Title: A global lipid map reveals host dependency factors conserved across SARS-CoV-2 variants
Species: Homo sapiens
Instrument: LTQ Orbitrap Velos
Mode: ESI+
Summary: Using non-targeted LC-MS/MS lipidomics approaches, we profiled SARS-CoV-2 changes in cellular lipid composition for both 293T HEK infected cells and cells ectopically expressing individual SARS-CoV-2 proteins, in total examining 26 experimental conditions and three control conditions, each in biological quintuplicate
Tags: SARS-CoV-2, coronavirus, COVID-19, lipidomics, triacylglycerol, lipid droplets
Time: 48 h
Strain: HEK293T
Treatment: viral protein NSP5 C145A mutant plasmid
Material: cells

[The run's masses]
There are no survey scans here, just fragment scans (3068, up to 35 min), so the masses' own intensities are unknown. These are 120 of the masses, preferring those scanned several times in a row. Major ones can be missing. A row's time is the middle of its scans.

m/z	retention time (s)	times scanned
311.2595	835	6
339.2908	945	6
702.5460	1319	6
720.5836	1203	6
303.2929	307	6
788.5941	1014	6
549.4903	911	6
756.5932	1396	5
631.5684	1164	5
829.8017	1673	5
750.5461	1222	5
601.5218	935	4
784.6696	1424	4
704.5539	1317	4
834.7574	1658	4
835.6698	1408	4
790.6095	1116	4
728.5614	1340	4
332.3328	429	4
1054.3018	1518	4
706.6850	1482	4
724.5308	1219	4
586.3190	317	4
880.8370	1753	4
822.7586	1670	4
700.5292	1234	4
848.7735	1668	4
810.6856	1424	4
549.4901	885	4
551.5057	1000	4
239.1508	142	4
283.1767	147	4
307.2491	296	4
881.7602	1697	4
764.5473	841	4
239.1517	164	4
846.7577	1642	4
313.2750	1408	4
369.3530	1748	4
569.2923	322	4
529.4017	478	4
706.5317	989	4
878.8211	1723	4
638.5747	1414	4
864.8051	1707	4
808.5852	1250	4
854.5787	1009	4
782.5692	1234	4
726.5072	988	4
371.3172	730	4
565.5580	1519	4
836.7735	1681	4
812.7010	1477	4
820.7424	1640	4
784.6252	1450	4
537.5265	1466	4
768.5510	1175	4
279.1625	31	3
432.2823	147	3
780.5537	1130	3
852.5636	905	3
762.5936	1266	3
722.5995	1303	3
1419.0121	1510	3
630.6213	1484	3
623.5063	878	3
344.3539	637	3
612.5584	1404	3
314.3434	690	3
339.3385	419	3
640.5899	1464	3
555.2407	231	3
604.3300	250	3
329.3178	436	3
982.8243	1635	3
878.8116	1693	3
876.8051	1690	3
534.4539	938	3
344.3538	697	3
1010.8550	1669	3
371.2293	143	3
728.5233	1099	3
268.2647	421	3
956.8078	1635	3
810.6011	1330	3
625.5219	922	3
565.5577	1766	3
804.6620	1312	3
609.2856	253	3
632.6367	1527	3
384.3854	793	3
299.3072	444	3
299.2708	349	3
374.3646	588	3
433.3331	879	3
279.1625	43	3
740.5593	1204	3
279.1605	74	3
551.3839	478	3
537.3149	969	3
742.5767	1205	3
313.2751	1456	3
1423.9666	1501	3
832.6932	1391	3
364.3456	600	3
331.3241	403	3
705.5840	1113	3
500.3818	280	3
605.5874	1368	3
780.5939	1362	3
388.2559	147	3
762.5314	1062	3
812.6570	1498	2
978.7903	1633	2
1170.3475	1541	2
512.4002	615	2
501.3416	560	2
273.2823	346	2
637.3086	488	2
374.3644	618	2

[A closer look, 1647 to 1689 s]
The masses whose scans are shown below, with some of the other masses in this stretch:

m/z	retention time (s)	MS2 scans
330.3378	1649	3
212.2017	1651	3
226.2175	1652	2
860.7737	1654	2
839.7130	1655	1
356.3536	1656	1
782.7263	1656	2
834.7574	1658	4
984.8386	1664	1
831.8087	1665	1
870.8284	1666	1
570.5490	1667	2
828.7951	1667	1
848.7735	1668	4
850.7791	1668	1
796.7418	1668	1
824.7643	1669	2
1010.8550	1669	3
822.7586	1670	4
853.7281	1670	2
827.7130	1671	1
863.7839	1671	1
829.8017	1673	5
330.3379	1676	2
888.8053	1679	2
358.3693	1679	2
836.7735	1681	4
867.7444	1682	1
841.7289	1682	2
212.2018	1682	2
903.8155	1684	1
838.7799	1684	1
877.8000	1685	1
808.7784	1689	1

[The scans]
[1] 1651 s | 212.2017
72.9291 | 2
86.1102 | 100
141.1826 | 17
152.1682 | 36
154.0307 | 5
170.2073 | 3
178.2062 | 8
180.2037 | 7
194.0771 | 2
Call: Tentative composition C13H26NO+. A better scan would help confirm this. Confidence 0.75.

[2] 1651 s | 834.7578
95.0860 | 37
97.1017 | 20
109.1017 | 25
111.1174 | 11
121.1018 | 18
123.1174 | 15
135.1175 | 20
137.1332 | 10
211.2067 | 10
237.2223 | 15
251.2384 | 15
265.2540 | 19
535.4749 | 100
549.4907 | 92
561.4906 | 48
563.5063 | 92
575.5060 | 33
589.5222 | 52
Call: [M+NH4]+ of TG 49:2, C52H96O6 (rule-based lipid annotation).
Peak assignments: 589.5222 C38H69O4+; 575.5060 C37H67O4+; 563.5063 C36H67O4+; 561.4906 C36H65O4+; 549.4907 C35H65O4+; 535.4749 C34H63O4+; 265.2540 C18H33O+; 251.2384 C17H31O+; 237.2223 C16H29O+; 211.2067 C14H27O+; 137.1332 C10H17+; 135.1175 C10H15+; 123.1174 C9H15+; 121.1018 C9H13+; 111.1174 C8H15+; 109.1017 C8H13+; 97.1017 C7H13+; 95.0860 C7H11+

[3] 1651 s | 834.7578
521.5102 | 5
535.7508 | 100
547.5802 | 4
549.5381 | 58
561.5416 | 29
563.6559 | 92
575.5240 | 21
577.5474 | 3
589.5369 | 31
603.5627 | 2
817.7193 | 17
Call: Tentative composition C52H100NO6+.

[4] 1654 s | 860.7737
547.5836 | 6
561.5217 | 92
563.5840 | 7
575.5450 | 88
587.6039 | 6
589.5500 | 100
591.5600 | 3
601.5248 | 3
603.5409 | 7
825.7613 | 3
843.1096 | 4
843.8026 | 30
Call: Ion formula C54H102NO6+; adduct and structure open. A better scan would help confirm this.

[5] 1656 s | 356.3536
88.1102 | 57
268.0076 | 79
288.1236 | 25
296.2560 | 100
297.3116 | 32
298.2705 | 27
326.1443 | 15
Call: Ion formula C22H46NO2+; adduct and structure open. Much of the strong signal is not assigned to this ion.

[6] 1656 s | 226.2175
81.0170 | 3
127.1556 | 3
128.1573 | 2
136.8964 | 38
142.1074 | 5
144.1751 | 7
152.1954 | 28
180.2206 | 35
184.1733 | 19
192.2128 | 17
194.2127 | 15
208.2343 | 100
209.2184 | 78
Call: Tentative composition C14H28NO+. A better scan would help confirm this. Much of the strong signal is not assigned to this ion.

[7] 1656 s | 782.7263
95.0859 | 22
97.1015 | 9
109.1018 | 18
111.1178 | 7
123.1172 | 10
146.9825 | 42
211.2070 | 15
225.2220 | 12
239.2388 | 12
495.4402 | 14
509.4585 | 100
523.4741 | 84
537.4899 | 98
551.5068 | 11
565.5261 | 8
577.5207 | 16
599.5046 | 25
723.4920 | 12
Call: Lipid: TG 45:0 (C48H92O6, [M+NH4]+).
Peak assignments: 551.5068 C35H67O4+; 537.4899 C34H65O4+; 523.4741 C33H63O4+; 509.4585 C32H61O4+; 239.2388 C16H31O+; 225.2220 C15H29O+; 211.2070 C14H27O+; 123.1172 C9H15+; 111.1178 C8H15+; 109.1018 C8H13+; 97.1015 C7H13+; 95.0859 C7H11+

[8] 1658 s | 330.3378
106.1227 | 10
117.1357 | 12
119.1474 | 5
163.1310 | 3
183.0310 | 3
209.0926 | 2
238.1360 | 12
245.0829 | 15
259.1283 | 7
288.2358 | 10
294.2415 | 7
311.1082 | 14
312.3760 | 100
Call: Tentative composition C20H44NO2+. Much of the strong signal is not assigned to this ion.

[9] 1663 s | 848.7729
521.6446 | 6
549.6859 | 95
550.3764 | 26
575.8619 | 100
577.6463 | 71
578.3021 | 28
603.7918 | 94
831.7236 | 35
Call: Tentative composition C53H102NO6+. A better scan would help confirm this. Much of the strong signal is not assigned to this ion.

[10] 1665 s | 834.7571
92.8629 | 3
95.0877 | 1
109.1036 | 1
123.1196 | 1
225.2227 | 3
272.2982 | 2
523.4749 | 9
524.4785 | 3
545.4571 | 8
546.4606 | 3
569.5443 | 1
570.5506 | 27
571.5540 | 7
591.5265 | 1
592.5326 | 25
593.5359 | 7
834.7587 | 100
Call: Tentative composition C52H100NO6+. A better scan would help confirm this.

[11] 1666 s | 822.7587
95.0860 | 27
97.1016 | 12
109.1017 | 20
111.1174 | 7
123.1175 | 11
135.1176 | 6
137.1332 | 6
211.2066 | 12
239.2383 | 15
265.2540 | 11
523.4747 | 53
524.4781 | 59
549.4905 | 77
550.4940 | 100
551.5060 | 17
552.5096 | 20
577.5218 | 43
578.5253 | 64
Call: [M+NH4]+ of TG 48:1, C51H96O6 (rule-based lipid annotation).
Peak assignments: 577.5218 C37H69O4+; 551.5060 C35H67O4+; 549.4905 C35H65O4+; 523.4747 C33H63O4+; 265.2540 C18H33O+; 239.2383 C16H31O+; 211.2066 C14H27O+; 137.1332 C10H17+; 135.1176 C10H15+; 123.1175 C9H15+; 111.1174 C8H15+; 109.1017 C8H13+; 97.1016 C7H13+; 95.0860 C7H11+

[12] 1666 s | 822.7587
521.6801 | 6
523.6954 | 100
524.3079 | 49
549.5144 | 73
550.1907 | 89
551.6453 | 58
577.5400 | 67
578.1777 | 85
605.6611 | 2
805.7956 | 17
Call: Tentative composition C51H100NO6+. A better scan would help confirm this.

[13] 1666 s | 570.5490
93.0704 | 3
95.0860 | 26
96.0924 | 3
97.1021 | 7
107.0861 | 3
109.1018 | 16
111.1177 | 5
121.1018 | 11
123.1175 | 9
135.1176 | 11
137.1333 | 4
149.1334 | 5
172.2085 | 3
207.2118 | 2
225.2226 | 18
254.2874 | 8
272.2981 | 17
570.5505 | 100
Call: Small ions: 149.1334 C11H17+, 137.1333 C10H17+, 135.1176 C10H15+, 123.1175 C9H15+, 121.1018 C9H13+, 111.1177 C8H15+, 109.1018 C8H13+, 107.0861 C8H11+, 97.1021 C7H13+, 95.0860 C7H11+, 93.0704 C7H9+.

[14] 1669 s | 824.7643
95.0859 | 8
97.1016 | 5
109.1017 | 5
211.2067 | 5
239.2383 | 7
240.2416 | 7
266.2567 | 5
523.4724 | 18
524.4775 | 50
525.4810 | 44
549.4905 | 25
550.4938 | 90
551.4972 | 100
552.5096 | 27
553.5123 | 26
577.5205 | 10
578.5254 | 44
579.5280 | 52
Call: Tentative composition C51H100NO6+. What was isolated is the M+2 isotope of that ion.

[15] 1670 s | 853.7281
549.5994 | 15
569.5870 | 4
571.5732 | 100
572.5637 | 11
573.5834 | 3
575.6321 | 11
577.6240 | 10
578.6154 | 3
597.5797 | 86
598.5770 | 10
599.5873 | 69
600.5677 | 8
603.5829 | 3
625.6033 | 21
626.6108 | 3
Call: Ion formula C53H98NaO6+; adduct and structure open. A better scan would help confirm this.

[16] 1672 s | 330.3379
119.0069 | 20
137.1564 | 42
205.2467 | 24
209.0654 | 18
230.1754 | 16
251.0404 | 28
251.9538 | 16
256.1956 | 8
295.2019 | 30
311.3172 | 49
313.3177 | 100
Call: Likely formula C20H40O2 ([M+NH4]+, ion C20H44NO2+). Much of the strong signal is not assigned to this ion.

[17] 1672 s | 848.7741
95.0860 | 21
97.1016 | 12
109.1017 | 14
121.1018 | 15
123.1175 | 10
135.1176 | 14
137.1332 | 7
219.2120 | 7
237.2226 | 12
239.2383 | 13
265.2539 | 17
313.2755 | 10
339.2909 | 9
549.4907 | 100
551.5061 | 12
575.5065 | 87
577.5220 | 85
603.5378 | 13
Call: Level 3: TG 50:2 | C53H98O6 | [M+NH4]+.
Peak assignments: 603.5378 C39H71O4+; 577.5220 C37H69O4+; 575.5065 C37H67O4+; 551.5061 C35H67O4+; 549.4907 C35H65O4+; 339.2909 C21H39O3+; 313.2755 C19H37O3+; 265.2539 C18H33O+; 239.2383 C16H31O+; 237.2226 C16H29O+; 219.2120 C16H27+; 137.1332 C10H17+; 135.1176 C10H15+; 123.1175 C9H15+; 121.1018 C9H13+; 109.1017 C8H13+; 97.1016 C7H13+; 95.0860 C7H11+

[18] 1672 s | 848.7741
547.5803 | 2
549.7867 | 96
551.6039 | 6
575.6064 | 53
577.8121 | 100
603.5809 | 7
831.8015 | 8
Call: Tentative composition C53H102NO6+. Much of the strong signal is not assigned to this ion.

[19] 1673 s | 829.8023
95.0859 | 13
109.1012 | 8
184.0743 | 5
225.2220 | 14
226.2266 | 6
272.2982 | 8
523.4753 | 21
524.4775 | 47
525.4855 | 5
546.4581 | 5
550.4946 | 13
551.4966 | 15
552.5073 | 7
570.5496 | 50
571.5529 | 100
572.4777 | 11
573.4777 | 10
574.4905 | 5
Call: Small ions: 109.1012 C8H13+, 95.0859 C7H11+.

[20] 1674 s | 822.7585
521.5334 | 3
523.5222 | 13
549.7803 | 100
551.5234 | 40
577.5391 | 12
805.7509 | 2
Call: Tentative composition C51H100NO6+. A better scan would help confirm this. Much of the strong signal is not assigned to this ion.

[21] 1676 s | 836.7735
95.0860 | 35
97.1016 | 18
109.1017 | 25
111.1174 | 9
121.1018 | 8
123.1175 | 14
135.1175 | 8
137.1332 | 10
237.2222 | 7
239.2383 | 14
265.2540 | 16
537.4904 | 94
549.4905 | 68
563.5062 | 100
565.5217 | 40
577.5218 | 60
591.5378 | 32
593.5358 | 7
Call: Lipid: TG 49:1 (C52H98O6, [M+NH4]+).
Peak assignments: 591.5378 C38H71O4+; 577.5218 C37H69O4+; 565.5217 C36H69O4+; 563.5062 C36H67O4+; 549.4905 C35H65O4+; 537.4904 C34H65O4+; 265.2540 C18H33O+; 239.2383 C16H31O+; 237.2222 C16H29O+; 137.1332 C10H17+; 135.1175 C10H15+; 123.1175 C9H15+; 121.1018 C9H13+; 111.1174 C8H15+; 109.1017 C8H13+; 97.1016 C7H13+; 95.0860 C7H11+

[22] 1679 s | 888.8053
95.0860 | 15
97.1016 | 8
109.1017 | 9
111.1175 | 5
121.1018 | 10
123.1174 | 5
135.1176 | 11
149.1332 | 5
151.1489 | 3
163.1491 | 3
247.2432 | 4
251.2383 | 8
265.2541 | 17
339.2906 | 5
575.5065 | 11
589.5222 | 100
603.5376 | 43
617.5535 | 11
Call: [M+NH4]+ of TG 53:3, C56H102O6 (rule-based lipid annotation).
Peak assignments: 617.5535 C40H73O4+; 603.5376 C39H71O4+; 589.5222 C38H69O4+; 575.5065 C37H67O4+; 339.2906 C21H39O3+; 265.2541 C18H33O+; 251.2383 C17H31O+; 247.2432 C18H31+; 149.1332 C11H17+; 135.1176 C10H15+; 123.1174 C9H15+; 121.1018 C9H13+; 111.1175 C8H15+; 109.1017 C8H13+; 97.1016 C7H13+; 95.0860 C7H11+

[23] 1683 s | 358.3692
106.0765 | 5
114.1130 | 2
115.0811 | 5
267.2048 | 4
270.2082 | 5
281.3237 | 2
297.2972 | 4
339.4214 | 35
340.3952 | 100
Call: Tentative composition C22H48NO2+. Much of the strong signal is not assigned to this ion.

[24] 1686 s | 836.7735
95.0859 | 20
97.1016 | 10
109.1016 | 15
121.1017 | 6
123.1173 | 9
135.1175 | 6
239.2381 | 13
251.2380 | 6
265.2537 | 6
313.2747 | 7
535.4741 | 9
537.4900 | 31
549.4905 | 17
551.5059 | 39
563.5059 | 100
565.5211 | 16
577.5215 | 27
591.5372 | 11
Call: [M+NH4]+ of TG 49:1, C52H98O6 (rule-based lipid annotation).
Peak assignments: 591.5372 C38H71O4+; 577.5215 C37H69O4+; 565.5211 C36H69O4+; 563.5059 C36H67O4+; 551.5059 C35H67O4+; 549.4905 C35H65O4+; 537.4900 C34H65O4+; 535.4741 C34H63O4+; 313.2747 C19H37O3+; 265.2537 C18H33O+; 251.2380 C17H31O+; 239.2381 C16H31O+; 135.1175 C10H15+; 123.1173 C9H15+; 121.1017 C9H13+; 109.1016 C8H13+; 97.1016 C7H13+; 95.0859 C7H11+

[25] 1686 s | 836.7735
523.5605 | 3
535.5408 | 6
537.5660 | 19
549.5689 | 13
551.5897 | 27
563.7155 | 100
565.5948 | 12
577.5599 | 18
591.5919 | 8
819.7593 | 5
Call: Tentative composition C52H102NO6+.

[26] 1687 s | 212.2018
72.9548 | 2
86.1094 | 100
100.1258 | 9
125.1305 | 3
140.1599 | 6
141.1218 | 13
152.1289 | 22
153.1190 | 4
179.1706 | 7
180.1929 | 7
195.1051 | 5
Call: Tentative composition C13H26NO+. Confidence 0.80.

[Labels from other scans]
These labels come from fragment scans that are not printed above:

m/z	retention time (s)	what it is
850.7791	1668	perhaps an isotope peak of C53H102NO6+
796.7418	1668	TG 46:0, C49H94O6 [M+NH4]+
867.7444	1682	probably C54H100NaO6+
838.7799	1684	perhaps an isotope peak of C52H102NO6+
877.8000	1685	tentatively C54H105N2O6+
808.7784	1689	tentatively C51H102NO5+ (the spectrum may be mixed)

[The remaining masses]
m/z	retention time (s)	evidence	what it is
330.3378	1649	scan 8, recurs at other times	tentatively C20H44NO2+ (the spectrum may be mixed) (perhaps background, or a peak's tail)
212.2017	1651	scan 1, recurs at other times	tentatively C13H26NO+ (perhaps background, or a peak's tail)
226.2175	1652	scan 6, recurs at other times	tentatively C14H28NO+ (the spectrum may be mixed) (perhaps background, or a peak's tail)
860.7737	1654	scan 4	probably C54H102NO6+
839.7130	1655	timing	probably [M+Na]+ of the molecule that gives 834.7574 (TG 49:2)
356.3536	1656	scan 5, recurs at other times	probably C22H46NO2+ (the spectrum may be mixed) (perhaps background, or a peak's tail)
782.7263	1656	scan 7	TG 45:0, C48H92O6 [M+NH4]+
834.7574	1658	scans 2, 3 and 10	TG 49:2, C52H96O6 [M+NH4]+
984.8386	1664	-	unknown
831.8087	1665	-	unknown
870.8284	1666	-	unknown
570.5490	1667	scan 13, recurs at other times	unknown (perhaps background, or a peak's tail)
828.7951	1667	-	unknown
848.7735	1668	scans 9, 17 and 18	TG 50:2, C53H98O6 [M+NH4]+
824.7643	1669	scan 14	perhaps an isotope peak of C51H100NO6+
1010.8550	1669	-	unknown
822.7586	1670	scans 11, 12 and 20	TG 48:1, C51H96O6 [M+NH4]+
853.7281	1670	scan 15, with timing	probably [M+Na]+ of the molecule that gives 848.7735 (TG 50:2)
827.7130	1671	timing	probably [M+Na]+ of the molecule that gives 822.7586 (TG 48:1)
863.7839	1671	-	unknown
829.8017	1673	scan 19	unknown
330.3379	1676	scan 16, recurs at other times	probably C20H40O2 [M+NH4]+ (the spectrum may be mixed) (perhaps background, or a peak's tail)
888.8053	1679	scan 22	TG 53:3, C56H102O6 [M+NH4]+
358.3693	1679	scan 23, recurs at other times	tentatively C22H48NO2+ (the spectrum may be mixed) (perhaps background, or a peak's tail)
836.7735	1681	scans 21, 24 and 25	TG 49:1, C52H98O6 [M+NH4]+
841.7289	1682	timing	probably [M+Na]+ of the molecule that gives 836.7735 (TG 49:1)
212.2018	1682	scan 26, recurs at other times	tentatively C13H26NO+ (perhaps background, or a peak's tail)
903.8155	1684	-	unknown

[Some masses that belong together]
- At 1658 s, 2 masses probably come from one molecule, TG 49:2 (C52H96O6): 834.7574 [M+NH4]+ and 839.7130 [M+Na]+.
- At 1668 s, 2 masses probably come from one molecule, TG 50:2 (C53H98O6): 848.7735 [M+NH4]+ and 853.7281 [M+Na]+.
- At 1670 s, 2 masses probably come from one molecule, TG 48:1 (C51H96O6): 822.7586 [M+NH4]+ and 827.7130 [M+Na]+.
- At 1681 s, 2 masses probably come from one molecule, TG 49:1 (C52H98O6): 836.7735 [M+NH4]+ and 841.7289 [M+Na]+.